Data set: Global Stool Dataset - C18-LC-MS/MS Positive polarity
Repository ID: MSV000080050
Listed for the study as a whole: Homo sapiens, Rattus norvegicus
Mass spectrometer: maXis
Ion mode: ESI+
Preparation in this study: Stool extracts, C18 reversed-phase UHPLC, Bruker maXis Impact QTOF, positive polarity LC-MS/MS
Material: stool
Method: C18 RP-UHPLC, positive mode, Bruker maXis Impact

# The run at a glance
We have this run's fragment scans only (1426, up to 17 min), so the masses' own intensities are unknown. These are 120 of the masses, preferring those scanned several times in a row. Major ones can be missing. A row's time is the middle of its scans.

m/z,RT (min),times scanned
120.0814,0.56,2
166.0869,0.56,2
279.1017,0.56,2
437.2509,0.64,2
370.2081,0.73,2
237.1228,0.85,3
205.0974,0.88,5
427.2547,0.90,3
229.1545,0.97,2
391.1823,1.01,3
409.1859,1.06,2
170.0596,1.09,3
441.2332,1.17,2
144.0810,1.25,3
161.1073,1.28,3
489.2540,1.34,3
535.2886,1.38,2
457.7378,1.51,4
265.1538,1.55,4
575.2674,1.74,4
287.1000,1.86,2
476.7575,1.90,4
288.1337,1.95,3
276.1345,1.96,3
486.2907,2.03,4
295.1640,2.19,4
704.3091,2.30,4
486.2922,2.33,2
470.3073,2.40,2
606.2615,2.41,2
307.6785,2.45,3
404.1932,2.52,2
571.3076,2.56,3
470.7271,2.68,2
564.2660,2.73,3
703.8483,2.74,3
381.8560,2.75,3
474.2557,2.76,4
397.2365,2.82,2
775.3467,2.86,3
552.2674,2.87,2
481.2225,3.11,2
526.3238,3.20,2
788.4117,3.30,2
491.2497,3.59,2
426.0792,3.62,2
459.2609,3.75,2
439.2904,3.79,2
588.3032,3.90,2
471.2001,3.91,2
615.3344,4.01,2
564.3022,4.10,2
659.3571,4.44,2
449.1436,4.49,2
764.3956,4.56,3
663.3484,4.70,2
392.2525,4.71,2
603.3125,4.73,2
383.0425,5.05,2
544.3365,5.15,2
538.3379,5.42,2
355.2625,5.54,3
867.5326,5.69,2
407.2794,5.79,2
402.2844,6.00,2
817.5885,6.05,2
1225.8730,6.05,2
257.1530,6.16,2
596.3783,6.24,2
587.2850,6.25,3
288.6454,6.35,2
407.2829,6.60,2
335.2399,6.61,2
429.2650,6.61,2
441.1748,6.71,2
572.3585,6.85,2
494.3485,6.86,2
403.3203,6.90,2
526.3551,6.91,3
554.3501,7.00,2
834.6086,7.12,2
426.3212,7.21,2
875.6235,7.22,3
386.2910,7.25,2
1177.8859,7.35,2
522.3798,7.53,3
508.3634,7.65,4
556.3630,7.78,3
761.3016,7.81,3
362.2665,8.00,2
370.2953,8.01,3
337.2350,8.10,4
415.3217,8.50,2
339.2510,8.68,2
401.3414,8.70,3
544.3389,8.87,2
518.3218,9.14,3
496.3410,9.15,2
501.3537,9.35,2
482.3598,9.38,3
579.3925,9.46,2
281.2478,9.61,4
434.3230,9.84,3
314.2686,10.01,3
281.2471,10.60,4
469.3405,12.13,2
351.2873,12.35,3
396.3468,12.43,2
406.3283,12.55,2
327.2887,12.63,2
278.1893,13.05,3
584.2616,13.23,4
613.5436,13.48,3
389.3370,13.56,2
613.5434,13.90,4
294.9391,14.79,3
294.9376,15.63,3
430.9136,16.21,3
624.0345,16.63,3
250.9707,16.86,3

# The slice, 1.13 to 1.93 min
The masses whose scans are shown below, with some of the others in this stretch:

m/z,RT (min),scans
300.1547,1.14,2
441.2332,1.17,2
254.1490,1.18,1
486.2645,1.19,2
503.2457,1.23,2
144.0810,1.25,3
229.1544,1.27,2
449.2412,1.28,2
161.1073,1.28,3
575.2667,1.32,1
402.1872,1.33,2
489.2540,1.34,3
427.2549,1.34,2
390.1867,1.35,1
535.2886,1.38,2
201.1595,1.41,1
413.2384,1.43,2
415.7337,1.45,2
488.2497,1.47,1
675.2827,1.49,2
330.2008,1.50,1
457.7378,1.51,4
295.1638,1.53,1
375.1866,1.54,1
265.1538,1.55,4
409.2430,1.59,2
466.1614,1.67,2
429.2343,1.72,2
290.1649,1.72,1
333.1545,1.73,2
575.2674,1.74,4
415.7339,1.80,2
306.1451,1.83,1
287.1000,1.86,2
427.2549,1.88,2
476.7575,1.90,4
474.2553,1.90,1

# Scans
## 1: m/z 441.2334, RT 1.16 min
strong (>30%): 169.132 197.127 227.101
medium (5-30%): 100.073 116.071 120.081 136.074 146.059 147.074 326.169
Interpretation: Best ion formula, uncertain: C20H33N4O7+. This spectrum alone may not be enough to confirm it. Confidence 0.53.
Peak assignments: 116.071 C5H10NO2+ | 120.081 C8H10N+ | 136.074 C6H8N4+• | 146.059 C9H8NO+ | 169.132 C9H17N2O+ | 197.127 C10H17N2O2+ | 227.101 C10H15N2O4+ | 326.169 C15H24N3O5+

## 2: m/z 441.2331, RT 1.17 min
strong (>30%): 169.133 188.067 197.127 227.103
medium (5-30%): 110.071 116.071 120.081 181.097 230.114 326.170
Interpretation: Best ion formula, uncertain: C20H33N4O7+. This spectrum alone may not be enough to confirm it. Confidence 0.53.
Peak assignments: 110.071 C5H8N3+ | 116.071 C5H10NO2+ | 120.081 C8H10N+ | 169.133 C9H17N2O+ | 181.097 C9H13N2O2+ | 197.127 C10H17N2O2+ | 227.103 C10H15N2O4+ | 230.114 C9H16N3O4+ | 326.170 C15H24N3O5+

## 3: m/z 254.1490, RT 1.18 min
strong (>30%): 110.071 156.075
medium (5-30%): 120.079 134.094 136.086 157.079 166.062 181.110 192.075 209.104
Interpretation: Likely 2-(hexanoylamino)-3-(1H-imidazol-5-yl)propanoic acid, CCCCCC(=O)NC(Cc1cnc[nH]1)C(=O)O or a close isomer (C12H19N3O3, [M+H]+). Confidence 0.76.
Peak assignments: 110.071 C5H8N3+ | 120.079 C8H10N+ | 136.086 C7H10N3+ | 156.075 C6H10N3O2+ (loss of C6H10O) | 166.062 C9H10O3+• | 209.104 C11H15NO3+•

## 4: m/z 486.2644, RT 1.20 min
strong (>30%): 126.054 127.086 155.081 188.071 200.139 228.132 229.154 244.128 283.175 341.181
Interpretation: Unknown.

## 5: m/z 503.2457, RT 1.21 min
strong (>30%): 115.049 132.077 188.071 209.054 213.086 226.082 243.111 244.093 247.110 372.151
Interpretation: Fragments with one fitting formula: 115.049 C4H7N2O2+.

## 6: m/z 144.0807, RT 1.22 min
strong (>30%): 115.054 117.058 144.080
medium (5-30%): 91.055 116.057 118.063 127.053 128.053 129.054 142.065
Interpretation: Ion formula C10H10N+; adduct and structure open. Confidence 1.00.
Peak assignments: 91.055 C7H7+ (loss of C3H3N) | 115.054 C9H7+ (loss of CH3N) | 117.058 C8H7N+• | 144.080 C10H10N+ precursor

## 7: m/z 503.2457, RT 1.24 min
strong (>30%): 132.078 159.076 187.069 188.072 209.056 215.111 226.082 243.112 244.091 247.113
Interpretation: No confident match or formula.

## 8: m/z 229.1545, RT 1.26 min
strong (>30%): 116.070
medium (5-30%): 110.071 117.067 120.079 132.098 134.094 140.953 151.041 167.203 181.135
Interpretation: C11H21N2O3+; most likely C11H20N2O3 as [M+H]+. No structure assigned. A better scan would help confirm this. Confidence 0.73.
Peak assignments: 116.070 C5H10NO2+ | 120.079 C8H10N+

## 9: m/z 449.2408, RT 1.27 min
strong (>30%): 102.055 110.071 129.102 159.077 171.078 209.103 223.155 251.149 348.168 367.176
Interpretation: Fragments with one fitting formula: 102.055 C4H8NO2+.

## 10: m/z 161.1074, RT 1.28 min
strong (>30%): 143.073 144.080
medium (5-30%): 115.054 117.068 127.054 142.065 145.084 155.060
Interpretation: Likely Tryptamine, NCCc1c[nH]c2ccccc12 (C10H12N2, [M+H]+). Confidence 0.83.
Chance of each structure for C10H12N2 [M+H]+: Tryptamine, NCCc1c[nH]c2ccccc12 83% | none of these 17%
Peak assignments: 115.054 C9H7+ (loss of CH6N2) | 143.073 C10H9N+• | 144.080 C10H10N+ (loss of NH3)

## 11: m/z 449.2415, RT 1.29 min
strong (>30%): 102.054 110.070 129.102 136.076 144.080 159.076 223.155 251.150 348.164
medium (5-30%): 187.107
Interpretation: Fragments with one fitting formula: 159.076 C6H11N2O3+, 136.076 C8H10NO+, 110.070 C5H8N3+, 102.054 C4H8NO2+. Commonly read as 136.076 (tyrosine immonium), 110.070 (histidine immonium), though other structures fit.

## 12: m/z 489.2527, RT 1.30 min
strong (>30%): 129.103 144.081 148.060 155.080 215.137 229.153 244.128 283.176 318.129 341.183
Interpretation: Fragments with one fitting formula: 144.081 C10H10N+, 129.103 C6H13N2O+.

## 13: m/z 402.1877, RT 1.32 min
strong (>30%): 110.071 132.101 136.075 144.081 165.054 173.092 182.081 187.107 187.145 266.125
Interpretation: Fragments with one fitting formula: 144.081 C10H10N+. Candidate ion formulas, none certain: C17H28N3O8+, score 0.11.

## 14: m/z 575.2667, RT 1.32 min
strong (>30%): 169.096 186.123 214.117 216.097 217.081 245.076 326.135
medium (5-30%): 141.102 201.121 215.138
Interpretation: Unassigned.

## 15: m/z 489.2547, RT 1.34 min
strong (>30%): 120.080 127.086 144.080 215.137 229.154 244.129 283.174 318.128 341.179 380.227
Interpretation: Fragments with one fitting formula: 144.080 C10H10N+.

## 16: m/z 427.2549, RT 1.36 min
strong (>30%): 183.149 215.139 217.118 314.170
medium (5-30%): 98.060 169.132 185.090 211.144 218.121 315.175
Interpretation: C20H35N4O6+; most likely C20H34N4O6 as [M+H]+. No structure assigned. Confidence 0.99.
Chance of each structure for C20H34N4O6 [M+H]+: CCC(C)C(N)C(=O)N1CCCC1C(=O)N1CCCC1C(=O)NC(C(=O)O)C(C)O (in silico) 10% | CC(C)CC(N)C(=O)N1CCCC1C(=O)N1CCCC1C(=O)NC(C(=O)O)C(C)O (in silico) 6% | none of these 84%
Peak assignments: 98.060 C5H8NO+ | 183.149 C10H19N2O+ | 185.090 C8H13N2O3+ | 211.144 C11H19N2O2+ | 215.139 C10H19N2O3+ | 217.118 C9H17N2O4+ | 314.170 C14H24N3O5+

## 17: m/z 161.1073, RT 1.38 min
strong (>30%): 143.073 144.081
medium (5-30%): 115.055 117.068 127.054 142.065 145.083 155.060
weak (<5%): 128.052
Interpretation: Likely Tryptamine, NCCc1c[nH]c2ccccc12 (C10H12N2, [M+H]+). Confidence 0.83.
Chance of each structure for C10H12N2 [M+H]+: Tryptamine, NCCc1c[nH]c2ccccc12 83% | none of these 17%
Peak assignments: 115.055 C9H7+ (loss of CH6N2) | 143.073 C10H9N+• | 144.081 C10H10N+ (loss of NH3)

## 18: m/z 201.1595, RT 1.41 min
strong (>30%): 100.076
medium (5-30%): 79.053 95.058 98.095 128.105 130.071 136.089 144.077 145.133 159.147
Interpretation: Best ion formula, uncertain: C10H21N2O2+. Confidence 0.54.
Peak assignments: 79.053 C6H7+ | 98.095 C6H12N+ | 100.076 C5H10NO+ | 145.133 C7H17N2O+ (loss of C3H4O)

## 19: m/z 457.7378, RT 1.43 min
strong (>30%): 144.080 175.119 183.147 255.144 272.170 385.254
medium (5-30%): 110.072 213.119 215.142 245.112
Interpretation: Not annotated.

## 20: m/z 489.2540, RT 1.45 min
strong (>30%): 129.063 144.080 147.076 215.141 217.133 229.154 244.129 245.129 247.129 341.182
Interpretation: Fragments with one fitting formula: 144.080 C10H10N+.

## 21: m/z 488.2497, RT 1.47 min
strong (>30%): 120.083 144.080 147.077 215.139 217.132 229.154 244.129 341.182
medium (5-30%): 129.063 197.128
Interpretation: Fragments with one fitting formula: 144.080 C10H10N+.

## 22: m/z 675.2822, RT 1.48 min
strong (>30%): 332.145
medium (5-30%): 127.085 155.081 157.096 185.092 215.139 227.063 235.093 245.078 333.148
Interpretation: C27H43N6O14+; most likely C27H42N6O14 as [M+H]+. No structure assigned. Confidence 0.91.
Peak assignments: 127.085 C6H11N2O+ | 155.081 C7H11N2O2+ | 157.096 C7H13N2O2+ | 185.092 C8H13N2O3+ | 215.139 C10H19N2O3+

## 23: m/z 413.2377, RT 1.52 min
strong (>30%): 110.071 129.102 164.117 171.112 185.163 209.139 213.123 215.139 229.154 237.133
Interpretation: Not annotated.

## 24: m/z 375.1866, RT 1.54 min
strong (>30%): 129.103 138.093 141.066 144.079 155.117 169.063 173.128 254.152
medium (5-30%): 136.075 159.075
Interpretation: Fragments with one fitting formula: 129.103 C6H13N2O+.

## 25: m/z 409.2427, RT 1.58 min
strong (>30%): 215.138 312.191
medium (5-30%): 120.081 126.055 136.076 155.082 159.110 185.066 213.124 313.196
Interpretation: Fragments with one fitting formula: 136.076 C8H10NO+, 120.081 C8H10N+. Commonly read as 120.081 (phenylalanine immonium), though other structures fit.

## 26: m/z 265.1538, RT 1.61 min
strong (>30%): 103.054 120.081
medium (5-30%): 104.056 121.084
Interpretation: Tentatively Phenylalanylvaline, CC(C)C(NC(=O)C(N)Cc1ccccc1)C(=O)O or a related isomer (C14H20N2O3, [M+H]+). Confidence 0.63.
Peak assignments: 103.054 C8H7+ | 120.081 C8H10N+

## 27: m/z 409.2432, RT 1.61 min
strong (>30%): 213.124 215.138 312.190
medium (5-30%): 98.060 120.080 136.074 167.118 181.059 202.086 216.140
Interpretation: Fragments with one fitting formula: 167.118 C9H15N2O+, 98.060 C5H8NO+.

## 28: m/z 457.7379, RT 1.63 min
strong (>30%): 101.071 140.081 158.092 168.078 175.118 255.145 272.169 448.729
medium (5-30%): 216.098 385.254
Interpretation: Fragments with one fitting formula: 101.071 C4H9N2O+.

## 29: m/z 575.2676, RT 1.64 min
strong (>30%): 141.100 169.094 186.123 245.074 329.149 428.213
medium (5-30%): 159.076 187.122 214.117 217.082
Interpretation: Fragments with one fitting formula: 159.076 C6H11N2O3+.

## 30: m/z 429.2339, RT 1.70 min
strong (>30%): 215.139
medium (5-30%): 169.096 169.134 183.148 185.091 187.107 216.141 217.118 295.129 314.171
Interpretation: C19H33N4O7+; most likely C19H32N4O7 as [M+H]+. No structure assigned. Confidence 0.95.
Chance of each structure for C19H32N4O7 [M+H]+: CC(C)C(N)C(=O)NC(CC(=O)O)C(=O)N1CCCC1C(=O)NC(C(=O)O)C(C)C (in silico) 16% | none of these 84%
Peak assignments: 169.096 C8H13N2O2+ | 169.134 C9H17N2O+ | 183.148 C10H19N2O+ | 185.091 C8H13N2O3+ | 187.107 C8H15N2O3+ | 215.139 C10H19N2O3+ | 217.118 C9H17N2O4+ | 295.129 C14H19N2O5+ | 314.171 C14H24N3O5+

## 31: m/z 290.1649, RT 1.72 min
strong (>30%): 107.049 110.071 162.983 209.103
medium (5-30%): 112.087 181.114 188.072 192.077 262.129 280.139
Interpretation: Unknown.

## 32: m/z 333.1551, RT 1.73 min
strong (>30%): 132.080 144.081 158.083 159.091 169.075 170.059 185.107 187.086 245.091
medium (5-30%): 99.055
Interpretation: Likely CC(N)C(=O)NC(Cc1c[nH]c2ccccc12)C(=O)NCC(=O)O or a close isomer (C16H20N4O4, [M+H]+). Confidence 0.75. Class: Polypeptides.
Peak assignments: 99.055 C4H7N2O+ | 132.080 C9H10N+ | 144.081 C10H10N+ | 158.083 C10H10N2+• | 159.091 C10H11N2+ | 169.075 C11H9N2+ | 170.059 C11H8NO+ | 185.107 C12H13N2+ | 187.086 C11H11N2O+ | 245.091 C13H13N2O3+ (loss of C3H8N2O)

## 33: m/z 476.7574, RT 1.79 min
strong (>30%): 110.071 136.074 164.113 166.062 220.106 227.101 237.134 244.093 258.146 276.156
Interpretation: Fragments with one fitting formula: 110.071 C5H8N3+. Commonly read as 110.071 (histidine immonium), though other structures fit.

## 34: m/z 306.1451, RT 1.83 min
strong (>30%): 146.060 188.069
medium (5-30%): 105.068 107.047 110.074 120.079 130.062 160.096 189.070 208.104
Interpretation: Best ion formula, uncertain: C15H20N3O4+. A better scan would help confirm this.

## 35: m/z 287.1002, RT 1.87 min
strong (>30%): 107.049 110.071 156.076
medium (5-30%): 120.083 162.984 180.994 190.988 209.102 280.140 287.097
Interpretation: Fragments with one fitting formula: 110.071 C5H8N3+. Commonly read as 110.071 (histidine immonium), though other structures fit.

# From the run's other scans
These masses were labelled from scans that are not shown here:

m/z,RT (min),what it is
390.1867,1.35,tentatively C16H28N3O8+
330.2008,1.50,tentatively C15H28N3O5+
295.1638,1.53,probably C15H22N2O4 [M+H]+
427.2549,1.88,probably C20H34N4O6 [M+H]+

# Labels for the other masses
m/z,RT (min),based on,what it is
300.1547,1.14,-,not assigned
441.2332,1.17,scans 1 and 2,tentatively C20H33N4O7+
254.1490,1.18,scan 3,"likely 2-(hexanoylamino)-3-(1H-imidazol-5-yl)propanoic acid or an isomer, C12H19N3O3 [M+H]+"
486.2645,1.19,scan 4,not assigned
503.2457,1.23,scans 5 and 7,not assigned
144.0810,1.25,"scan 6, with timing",probably [M+H-NH3]+ of the molecule that gives 161.1073 (likely Tryptamine)
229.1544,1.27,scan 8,probably C11H20N2O3 [M+H]+
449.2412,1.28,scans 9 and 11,not assigned
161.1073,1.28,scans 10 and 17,"likely Tryptamine, C10H12N2 [M+H]+"
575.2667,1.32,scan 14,not assigned
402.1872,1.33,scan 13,not assigned
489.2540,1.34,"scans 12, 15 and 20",not assigned
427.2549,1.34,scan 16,probably C20H34N4O6 [M+H]+
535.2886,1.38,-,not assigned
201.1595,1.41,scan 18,tentatively C10H21N2O2+
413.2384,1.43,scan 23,not assigned
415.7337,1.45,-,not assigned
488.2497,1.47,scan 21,not assigned
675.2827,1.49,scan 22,probably C27H42N6O14 [M+H]+
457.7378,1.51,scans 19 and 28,not assigned
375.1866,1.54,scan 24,not assigned
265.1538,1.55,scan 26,"tentatively Phenylalanylvaline or an isomer, C14H20N2O3 [M+H]+"
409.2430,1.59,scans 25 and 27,not assigned
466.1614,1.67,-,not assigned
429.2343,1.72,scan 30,probably C19H32N4O7 [M+H]+
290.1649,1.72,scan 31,not assigned
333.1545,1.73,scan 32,"likely CC(N)C(=O)NC(Cc1c[nH]c2ccccc12)C(=O)NCC(=O)O or an isomer, C16H20N4O4 [M+H]+"
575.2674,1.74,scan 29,not assigned
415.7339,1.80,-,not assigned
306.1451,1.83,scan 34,tentatively C15H20N3O4+
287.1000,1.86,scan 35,not assigned
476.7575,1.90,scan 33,not assigned
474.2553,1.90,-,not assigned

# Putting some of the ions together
- At 1.28 min, 2 masses probably come from one molecule, likely Tryptamine (C10H12N2): 161.1073 [M+H]+ and 144.0810 [M+H-NH3]+.